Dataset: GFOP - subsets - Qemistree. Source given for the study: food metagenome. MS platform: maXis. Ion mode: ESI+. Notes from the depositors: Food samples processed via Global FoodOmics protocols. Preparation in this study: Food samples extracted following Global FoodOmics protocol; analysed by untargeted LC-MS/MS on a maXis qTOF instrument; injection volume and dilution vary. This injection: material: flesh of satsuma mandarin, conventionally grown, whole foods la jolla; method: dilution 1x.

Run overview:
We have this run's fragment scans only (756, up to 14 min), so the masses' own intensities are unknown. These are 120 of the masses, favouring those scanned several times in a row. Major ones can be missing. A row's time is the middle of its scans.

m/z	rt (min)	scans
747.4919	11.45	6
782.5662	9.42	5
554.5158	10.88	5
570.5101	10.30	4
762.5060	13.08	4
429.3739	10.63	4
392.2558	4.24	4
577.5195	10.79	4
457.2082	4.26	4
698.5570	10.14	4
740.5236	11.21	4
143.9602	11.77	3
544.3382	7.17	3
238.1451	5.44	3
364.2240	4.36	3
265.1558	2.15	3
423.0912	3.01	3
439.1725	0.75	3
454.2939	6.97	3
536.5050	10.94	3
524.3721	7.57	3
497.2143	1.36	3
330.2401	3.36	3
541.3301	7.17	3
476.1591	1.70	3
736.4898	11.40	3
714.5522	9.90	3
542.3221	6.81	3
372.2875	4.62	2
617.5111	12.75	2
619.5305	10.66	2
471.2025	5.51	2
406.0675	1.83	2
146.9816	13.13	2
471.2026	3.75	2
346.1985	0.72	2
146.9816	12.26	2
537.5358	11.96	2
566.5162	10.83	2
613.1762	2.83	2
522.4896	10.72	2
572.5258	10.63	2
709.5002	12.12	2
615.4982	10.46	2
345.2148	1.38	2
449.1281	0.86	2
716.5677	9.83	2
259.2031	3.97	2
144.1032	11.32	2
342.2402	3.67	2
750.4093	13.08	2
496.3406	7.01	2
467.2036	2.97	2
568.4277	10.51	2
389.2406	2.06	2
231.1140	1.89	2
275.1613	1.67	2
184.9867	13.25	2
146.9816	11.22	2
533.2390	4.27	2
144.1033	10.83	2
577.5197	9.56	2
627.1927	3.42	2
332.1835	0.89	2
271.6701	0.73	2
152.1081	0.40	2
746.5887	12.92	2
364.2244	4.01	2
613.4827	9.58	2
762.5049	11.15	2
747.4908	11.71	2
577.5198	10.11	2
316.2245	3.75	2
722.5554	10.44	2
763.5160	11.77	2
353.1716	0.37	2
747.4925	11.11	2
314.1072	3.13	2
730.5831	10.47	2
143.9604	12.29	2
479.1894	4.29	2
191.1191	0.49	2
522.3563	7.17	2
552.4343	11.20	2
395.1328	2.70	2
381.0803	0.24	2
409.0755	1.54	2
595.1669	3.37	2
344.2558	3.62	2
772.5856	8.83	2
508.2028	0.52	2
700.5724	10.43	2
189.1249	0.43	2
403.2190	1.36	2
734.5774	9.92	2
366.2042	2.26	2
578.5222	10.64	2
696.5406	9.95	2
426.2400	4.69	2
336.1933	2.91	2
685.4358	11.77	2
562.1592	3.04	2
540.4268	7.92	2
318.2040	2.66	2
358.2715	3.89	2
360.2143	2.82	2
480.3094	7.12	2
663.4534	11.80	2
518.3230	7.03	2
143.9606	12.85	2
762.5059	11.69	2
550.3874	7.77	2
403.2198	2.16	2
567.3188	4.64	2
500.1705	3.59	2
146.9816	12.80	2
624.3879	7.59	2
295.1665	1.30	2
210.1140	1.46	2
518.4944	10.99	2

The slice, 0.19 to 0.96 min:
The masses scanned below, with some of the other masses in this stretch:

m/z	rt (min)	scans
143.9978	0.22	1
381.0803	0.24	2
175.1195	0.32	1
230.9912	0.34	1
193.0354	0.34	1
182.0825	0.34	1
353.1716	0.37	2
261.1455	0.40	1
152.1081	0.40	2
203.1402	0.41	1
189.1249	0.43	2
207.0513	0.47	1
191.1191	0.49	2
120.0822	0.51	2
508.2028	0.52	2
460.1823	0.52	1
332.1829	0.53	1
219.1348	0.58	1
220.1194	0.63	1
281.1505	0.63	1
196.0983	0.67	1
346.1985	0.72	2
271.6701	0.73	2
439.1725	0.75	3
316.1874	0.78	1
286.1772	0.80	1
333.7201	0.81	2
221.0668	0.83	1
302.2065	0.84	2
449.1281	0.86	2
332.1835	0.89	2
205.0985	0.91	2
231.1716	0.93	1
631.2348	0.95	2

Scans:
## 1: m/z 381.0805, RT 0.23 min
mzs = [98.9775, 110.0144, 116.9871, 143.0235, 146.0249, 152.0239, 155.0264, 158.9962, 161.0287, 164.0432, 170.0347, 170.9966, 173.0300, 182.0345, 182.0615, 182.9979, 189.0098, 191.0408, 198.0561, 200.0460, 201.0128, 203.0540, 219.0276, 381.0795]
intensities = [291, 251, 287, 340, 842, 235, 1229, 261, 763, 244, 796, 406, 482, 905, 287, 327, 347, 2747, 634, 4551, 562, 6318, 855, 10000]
Ion formula C15H18NaO10+; adduct and structure open. A better scan would help confirm this. Confidence 0.91.
Peaks: 381.0795 = C15H18NaO10+ (precursor) | 219.0276 = C9H8NaO5+ | 203.0540 = C6H12NaO6+

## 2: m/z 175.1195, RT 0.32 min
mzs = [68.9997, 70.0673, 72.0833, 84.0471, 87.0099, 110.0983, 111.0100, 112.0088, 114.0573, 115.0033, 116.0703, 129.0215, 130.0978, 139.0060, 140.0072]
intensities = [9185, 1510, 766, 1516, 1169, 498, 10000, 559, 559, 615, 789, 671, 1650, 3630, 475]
Ion formula C6H15N4O2+; adduct and structure open. A better scan would help confirm this. Some main peaks are unassigned, so the spectrum may be mixed.

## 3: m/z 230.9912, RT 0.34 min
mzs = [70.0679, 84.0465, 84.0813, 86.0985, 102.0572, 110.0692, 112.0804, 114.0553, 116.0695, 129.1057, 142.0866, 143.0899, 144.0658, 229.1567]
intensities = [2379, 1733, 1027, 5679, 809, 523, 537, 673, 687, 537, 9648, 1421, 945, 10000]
Formula: undetermined. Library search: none.

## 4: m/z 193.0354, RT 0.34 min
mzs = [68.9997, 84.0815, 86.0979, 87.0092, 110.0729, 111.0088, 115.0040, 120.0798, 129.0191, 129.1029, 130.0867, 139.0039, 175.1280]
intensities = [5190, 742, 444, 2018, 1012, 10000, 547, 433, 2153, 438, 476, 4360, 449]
Citric acid, C6H8O7, [M+H]+, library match (level 2). SMILES O=C(O)CC(O)(CC(=O)O)C(=O)O. Compound class: Organic acids and derivatives / Carboxylic acids and derivatives.
Peaks: 129.0191 = C5H5O4+ loss of CH2O2 + H2O | 115.0040 = C4H3O4+ loss of C2H6O3 | 111.0088 = C5H3O3+ | 87.0092 = C3H3O3+

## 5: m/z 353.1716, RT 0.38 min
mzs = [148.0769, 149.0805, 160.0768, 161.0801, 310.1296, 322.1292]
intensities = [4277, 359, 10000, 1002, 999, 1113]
Tentatively CNCCc1c[nH]c2ccc(OC3OC(CO)C(O)C(O)C3O)cc12 or a related isomer (C17H24N2O6, [M+H]+). Confidence 0.64. Likely class: Organooxygen compounds.
Peaks: 322.1292 = C16H20NO6+ loss of CH5N | 310.1296 = C15H20NO6+ loss of C2H5N | 160.0768 = C10H10NO+ | 148.0769 = C9H10NO+

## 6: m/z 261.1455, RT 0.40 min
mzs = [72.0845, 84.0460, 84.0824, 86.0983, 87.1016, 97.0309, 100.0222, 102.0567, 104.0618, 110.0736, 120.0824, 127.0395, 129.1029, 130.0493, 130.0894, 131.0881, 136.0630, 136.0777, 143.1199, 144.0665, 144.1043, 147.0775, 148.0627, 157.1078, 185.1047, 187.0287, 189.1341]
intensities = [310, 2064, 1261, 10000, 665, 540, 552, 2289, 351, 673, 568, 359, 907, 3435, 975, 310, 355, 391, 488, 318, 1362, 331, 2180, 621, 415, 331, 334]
Ion C11H21N2O5+, likely [M+H]+ of C11H20N2O5; structure open. Confidence 0.95. Likely class: Carboxylic acids and derivatives.
Structure candidates for C11H20N2O5 [M+H]+, most likely first: Isoleucylglutamate, CCC(C)C(N)C(=O)NC(CCC(=O)O)C(=O)O: 0.16 | Leu-Glu, CC(C)CC(N)C(=O)NC(CCC(=O)O)C(=O)O: 0.08 | something else: 0.76
Peaks: 148.0627 = C5H10NO4+ | 144.1043 = C7H14NO2+ | 143.1199 = C7H15N2O+ | 130.0493 = C5H8NO3+ | 129.1029 = C6H13N2O+ | 120.0824 = C8H10N+ | 102.0567 = C4H8NO2+ | 86.0983 = C5H12N+ | 84.0824 = C5H10N+ | 84.0460 = C4H6NO+

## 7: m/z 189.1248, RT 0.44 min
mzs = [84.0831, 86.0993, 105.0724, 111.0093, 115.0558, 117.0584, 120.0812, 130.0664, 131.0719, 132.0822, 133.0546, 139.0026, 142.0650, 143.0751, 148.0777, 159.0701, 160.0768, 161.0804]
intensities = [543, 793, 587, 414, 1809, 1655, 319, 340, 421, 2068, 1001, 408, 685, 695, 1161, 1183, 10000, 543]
Ion C8H17N2O3+, likely [M+H]+ of C8H16N2O3; structure open. Some main peaks are unassigned, so the spectrum may be mixed.

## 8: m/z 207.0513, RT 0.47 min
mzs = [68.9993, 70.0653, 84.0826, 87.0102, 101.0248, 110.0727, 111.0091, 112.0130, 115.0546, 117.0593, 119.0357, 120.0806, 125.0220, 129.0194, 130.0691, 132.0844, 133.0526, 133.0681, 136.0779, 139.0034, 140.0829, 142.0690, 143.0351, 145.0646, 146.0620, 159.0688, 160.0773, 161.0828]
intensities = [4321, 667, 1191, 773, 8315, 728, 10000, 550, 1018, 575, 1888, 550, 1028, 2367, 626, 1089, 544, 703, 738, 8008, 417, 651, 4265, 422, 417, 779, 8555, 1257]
Mass differences fit CH2O2 + H2O to 143.0351. Small ions: 70.0653 C4H8N+. Formula: undetermined. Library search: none.

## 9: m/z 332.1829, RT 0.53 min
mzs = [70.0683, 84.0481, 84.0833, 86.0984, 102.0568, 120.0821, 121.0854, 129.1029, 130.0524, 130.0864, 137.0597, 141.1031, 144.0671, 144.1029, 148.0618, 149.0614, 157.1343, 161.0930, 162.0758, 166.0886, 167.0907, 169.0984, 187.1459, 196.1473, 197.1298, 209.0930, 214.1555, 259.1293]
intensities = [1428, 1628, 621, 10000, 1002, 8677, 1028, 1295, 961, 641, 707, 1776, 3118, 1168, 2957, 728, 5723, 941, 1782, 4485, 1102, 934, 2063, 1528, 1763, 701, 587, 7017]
Ion formula probably C14H26N3O6+. Confidence 0.54.
Peaks: 259.1293 = C11H19N2O5+ loss of C3H7NO | 214.1555 = C10H20N3O2+ | 197.1298 = C10H17N2O2+ | 187.1459 = C9H19N2O2+ | 169.0984 = C8H13N2O2+ | 166.0886 = C9H12NO2+ | 162.0758 = C6H12NO4+ | 161.0930 = C6H13N2O3+ | 157.1343 = C8H17N2O+ | 149.0614 = C9H9O2+ | 148.0618 = C5H10NO4+ | 144.1029 = C7H14NO2+ | 144.0671 = C6H10NO3+ | 141.1031 = C7H13N2O+ | 130.0864 = C6H12NO2+ | 130.0524 = C5H8NO3+ | 129.1029 = C6H13N2O+ | 120.0821 = C8H10N+ | 102.0568 = C4H8NO2+ | 86.0984 = C5H12N+

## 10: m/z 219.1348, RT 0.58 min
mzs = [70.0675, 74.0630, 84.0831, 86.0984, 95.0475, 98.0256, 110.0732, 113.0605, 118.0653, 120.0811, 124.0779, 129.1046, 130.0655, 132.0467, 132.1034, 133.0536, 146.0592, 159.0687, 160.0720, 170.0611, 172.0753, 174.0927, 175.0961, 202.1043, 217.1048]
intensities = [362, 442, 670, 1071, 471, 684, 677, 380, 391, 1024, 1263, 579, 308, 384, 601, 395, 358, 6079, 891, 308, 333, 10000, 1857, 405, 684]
Ion formula C9H19N2O4+; adduct and structure open. A better scan would help confirm this. Some main peaks are unassigned, so the spectrum may be mixed.

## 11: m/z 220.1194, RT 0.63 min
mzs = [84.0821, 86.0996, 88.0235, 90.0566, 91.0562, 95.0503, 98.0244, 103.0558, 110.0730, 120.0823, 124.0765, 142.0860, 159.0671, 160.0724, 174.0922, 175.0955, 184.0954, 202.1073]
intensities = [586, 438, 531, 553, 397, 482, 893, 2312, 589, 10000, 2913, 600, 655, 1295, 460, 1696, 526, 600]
[M+H]+ of C9H17NO5, probably pantothenic acid, CC(C)(CO)C(O)C(=O)NCCC(=O)O. Confidence 0.86.
Structure candidates for C9H17NO5 [M+H]+, most likely first: pantothenic acid, CC(C)(CO)C(O)C(=O)NCCC(=O)O: 0.86 | something else: 0.14
Peaks: 202.1073 = C9H16NO4+ loss of H2O | 159.0671 = C7H11O4+ loss of C2H7NO | 142.0860 = C7H12NO2+ loss of C2H6O3 | 124.0765 = C7H10NO+ | 120.0823 = C8H10N+ | 103.0558 = C8H7+ | 98.0244 = C4H4NO2+ | 95.0503 = C6H7O+ | 90.0566 = C3H8NO2+ | 84.0821 = C5H10N+

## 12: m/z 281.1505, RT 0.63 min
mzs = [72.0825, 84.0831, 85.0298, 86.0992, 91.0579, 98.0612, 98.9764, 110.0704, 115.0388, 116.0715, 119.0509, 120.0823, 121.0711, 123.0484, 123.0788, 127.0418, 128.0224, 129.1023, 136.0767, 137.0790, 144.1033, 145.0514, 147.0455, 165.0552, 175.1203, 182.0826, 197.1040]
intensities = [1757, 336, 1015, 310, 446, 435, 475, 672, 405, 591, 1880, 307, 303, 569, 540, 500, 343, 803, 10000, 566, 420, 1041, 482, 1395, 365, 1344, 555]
Ion C14H21N2O4+, likely [M+H]+ of C14H20N2O4; structure open. Confidence 0.95. Likely class: Carboxylic acids and derivatives.
Peaks: 182.0826 = C9H12NO3+ loss of C5H9NO | 165.0552 = C9H9O3+ | 147.0455 = C9H7O2+ | 145.0514 = C6H9O4+ | 144.1033 = C7H14NO2+ | 136.0767 = C8H10NO+ | 129.1023 = C6H13N2O+ | 123.0788 = C3H11N2O3+ | 119.0509 = C8H7O+ | 116.0715 = C5H10NO2+ | 115.0388 = C5H7O3+ | 98.0612 = C5H8NO+ | 85.0298 = C4H5O2+ | 72.0825 = C4H10N+

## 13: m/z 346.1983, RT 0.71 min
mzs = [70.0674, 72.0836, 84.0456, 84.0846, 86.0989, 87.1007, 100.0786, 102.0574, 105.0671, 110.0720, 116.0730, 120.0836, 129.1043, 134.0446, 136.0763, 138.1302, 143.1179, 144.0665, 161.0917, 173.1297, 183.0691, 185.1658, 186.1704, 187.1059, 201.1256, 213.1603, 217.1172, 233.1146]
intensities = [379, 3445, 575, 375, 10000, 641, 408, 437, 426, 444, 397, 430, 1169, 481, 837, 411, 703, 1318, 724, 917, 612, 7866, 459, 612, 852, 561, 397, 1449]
Ion formula C15H28N3O6+; adduct and structure open. Some main peaks are unassigned, so the spectrum may be mixed.

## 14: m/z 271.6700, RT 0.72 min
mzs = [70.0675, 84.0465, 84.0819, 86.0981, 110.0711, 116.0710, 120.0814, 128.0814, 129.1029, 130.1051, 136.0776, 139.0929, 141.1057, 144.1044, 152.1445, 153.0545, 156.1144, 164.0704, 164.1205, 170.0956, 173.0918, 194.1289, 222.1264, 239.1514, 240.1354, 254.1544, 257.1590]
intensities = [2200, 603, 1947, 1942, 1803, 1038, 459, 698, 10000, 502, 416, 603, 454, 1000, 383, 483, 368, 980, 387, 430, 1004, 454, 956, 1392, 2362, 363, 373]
Formula: undetermined. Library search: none.

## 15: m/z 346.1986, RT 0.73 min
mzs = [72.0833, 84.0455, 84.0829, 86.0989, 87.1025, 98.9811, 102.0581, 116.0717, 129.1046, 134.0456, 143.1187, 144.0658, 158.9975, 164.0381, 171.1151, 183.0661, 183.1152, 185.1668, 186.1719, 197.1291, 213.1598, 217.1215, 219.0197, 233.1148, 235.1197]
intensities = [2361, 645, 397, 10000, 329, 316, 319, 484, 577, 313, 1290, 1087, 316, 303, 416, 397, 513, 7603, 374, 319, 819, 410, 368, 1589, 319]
Ion formula C15H28N3O6+; adduct and structure open. Some main peaks are unassigned, so the spectrum may be mixed.

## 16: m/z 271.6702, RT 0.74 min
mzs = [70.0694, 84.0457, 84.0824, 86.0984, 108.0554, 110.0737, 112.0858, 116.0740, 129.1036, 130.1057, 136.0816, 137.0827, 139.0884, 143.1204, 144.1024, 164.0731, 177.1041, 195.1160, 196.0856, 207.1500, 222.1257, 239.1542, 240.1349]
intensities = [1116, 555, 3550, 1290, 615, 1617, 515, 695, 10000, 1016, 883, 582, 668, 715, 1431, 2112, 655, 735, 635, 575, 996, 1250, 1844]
Formula: undetermined. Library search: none.

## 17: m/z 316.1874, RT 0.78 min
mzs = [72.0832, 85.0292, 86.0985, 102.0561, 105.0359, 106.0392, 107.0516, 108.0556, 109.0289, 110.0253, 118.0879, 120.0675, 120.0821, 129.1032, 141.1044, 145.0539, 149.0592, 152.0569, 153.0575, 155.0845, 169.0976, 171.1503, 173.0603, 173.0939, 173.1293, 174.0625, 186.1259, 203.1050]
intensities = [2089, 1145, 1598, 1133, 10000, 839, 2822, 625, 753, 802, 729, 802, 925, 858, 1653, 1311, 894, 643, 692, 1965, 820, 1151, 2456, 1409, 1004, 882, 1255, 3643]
Small ions: 120.0821 C8H10N+, 118.0879 C5H12NO2+, 110.0253 C5H4NO2+, 102.0561 C4H8NO2+, 86.0985 C5H12N+, 85.0292 C4H5O2+. Possible markers: 86.0985 (leucine or isoleucine immonium). Tentative formulas, best first: C14H26N3O5+, score 0.15. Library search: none.

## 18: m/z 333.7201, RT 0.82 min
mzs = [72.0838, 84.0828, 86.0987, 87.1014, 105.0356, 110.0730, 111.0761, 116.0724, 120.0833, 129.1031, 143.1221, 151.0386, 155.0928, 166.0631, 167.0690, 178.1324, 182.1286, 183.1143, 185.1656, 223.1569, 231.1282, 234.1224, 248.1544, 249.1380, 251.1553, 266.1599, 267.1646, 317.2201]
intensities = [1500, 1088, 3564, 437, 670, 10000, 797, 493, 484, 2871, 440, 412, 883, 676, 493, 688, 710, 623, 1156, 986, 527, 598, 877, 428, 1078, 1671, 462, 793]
Small ions: 86.0987 C5H12N+, 84.0828 C5H10N+. Possible markers: 86.0987 (leucine or isoleucine immonium). Formula: undetermined. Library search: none.

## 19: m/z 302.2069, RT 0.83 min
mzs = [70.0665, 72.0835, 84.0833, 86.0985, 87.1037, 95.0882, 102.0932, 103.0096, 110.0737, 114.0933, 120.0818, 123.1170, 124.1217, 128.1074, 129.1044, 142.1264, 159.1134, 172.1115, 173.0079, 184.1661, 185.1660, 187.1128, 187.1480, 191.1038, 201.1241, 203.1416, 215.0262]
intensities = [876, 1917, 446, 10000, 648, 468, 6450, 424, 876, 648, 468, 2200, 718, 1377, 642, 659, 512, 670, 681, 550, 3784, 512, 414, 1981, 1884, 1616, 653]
Small ions: 129.1044 C6H13N2O+, 86.0985 C5H12N+, 70.0665 C4H8N+. Possible markers: 86.0985 (leucine or isoleucine immonium). Tentative formulas, best first: C14H28N3O4+, score 0.09. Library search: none.

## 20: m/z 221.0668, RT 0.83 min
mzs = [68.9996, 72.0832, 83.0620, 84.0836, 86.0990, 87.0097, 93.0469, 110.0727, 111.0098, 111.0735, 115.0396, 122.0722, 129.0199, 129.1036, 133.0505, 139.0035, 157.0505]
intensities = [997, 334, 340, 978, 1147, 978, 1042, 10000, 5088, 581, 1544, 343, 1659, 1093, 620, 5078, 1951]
Mass differences fit CH2O2 + H2O to 157.0505. Small ions: 87.0097 C3H3O3+. Tentative formulas, best first: C9H9N4O3+, score 0.14. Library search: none.

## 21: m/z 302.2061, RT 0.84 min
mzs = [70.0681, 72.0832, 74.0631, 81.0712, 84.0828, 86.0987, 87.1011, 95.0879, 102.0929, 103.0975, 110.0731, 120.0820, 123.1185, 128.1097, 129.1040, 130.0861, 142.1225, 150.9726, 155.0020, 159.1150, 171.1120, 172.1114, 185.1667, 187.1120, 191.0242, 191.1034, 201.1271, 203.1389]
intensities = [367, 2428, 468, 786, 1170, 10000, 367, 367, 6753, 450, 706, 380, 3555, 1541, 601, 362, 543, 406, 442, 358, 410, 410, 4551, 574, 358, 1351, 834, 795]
Small ions: 123.1185 C9H15+, 86.0987 C5H12N+, 84.0828 C5H10N+, 81.0712 C6H9+. Possible markers: 86.0987 (leucine or isoleucine immonium). Formula: undetermined. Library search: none.

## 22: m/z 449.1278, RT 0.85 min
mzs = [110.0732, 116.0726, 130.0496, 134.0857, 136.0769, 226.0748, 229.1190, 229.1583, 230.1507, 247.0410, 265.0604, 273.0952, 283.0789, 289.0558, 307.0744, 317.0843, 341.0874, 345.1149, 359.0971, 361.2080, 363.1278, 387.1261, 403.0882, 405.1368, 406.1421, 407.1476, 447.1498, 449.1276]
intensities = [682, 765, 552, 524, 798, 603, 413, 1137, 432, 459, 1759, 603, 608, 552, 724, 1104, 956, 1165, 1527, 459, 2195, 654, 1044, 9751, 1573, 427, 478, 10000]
Mass differences fit CO2 to 405.1368, C2H6O to 403.0882, C3H2O3 to 363.1278, C5H8O4 to 317.0843. Small ions: 116.0726 C5H10NO2+. Formula: undetermined. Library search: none.

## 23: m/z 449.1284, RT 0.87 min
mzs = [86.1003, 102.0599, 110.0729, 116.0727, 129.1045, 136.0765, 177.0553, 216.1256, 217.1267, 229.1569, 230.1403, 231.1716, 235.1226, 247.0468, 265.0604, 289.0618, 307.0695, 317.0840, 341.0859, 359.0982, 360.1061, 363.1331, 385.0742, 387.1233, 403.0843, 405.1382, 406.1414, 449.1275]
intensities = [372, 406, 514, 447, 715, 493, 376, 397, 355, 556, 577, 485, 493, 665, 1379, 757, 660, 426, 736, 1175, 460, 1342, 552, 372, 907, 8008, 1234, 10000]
Mass differences fit CO2 to 405.1382. Small ions: 129.1045 C6H13N2O+, 116.0727 C5H10NO2+. Formula: undetermined. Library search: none.

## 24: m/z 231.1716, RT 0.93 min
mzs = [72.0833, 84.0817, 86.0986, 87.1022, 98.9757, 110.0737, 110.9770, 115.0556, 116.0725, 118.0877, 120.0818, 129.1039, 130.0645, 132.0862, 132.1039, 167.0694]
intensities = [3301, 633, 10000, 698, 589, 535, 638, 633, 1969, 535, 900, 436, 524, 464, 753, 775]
Tentatively H-Ile-Val-OH, CCC(C)C(N)C(=O)NC(C(=O)O)C(C)C or a related isomer (C11H22N2O3, [M+H]+). Confidence 0.56. Likely class: Carboxylic acids and derivatives.
Structure candidates for C11H22N2O3 [M+H]+, most likely first: H-Ile-Val-OH, CCC(C)C(N)C(=O)NC(C(=O)O)C(C)C: 0.11 | Leucylvaline, CC(C)CC(N)C(=O)NC(C(=O)O)C(C)C: 0.09 | something else: 0.80
Peaks: 132.1039 = C6H14NO2+ loss of C5H9NO | 129.1039 = C6H13N2O+ | 120.0818 = C8H10N+ | 118.0877 = C5H12NO2+ | 116.0725 = C5H10NO2+ | 115.0556 = C9H7+ | 86.0986 = C5H12N+ | 84.0817 = C5H10N+

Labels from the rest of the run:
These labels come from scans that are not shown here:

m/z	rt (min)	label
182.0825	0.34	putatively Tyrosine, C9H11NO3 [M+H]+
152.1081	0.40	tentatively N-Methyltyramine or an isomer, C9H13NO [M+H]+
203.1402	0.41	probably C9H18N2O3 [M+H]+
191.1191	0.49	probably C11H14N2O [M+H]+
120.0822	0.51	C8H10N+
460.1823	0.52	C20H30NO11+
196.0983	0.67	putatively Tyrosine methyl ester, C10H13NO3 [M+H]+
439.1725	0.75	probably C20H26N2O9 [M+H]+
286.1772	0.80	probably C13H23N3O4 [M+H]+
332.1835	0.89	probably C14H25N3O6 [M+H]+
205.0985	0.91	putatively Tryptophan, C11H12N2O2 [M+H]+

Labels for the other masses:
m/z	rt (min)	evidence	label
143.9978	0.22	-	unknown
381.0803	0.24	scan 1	probably C15H18NaO10+
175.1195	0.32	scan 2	probably C6H15N4O2+ (the spectrum may be mixed)
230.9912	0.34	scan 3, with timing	probably [M+K]+ of the molecule that gives 193.0354 (putatively Citric acid)
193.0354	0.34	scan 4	putatively Citric acid, C6H8O7 [M+H]+
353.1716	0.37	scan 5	tentatively CNCCc1c[nH]c2ccc(OC3OC(CO)C(O)C(O)C3O)cc12 or an isomer, C17H24N2O6 [M+H]+
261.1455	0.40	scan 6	probably C11H20N2O5 [M+H]+
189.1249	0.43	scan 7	probably C8H16N2O3 [M+H]+ (the spectrum may be mixed)
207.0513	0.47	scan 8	unknown
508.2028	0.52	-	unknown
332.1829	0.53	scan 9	tentatively C14H26N3O6+
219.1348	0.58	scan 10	probably C9H19N2O4+ (the spectrum may be mixed)
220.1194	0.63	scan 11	likely pantothenic acid, C9H17NO5 [M+H]+
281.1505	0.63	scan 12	probably C14H20N2O4 [M+H]+
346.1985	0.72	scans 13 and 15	probably C15H28N3O6+ (the spectrum may be mixed)
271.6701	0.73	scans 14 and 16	unknown
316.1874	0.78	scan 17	unknown
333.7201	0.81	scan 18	unknown
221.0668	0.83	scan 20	unknown
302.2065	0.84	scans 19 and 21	unknown
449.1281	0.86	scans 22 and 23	unknown
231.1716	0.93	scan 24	tentatively H-Ile-Val-OH or an isomer, C11H22N2O3 [M+H]+
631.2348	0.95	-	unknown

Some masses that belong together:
- At 0.34 min, 2 masses probably come from one molecule, putatively Citric acid (C6H8O7): 193.0354 [M+H]+ and 230.9912 [M+K]+.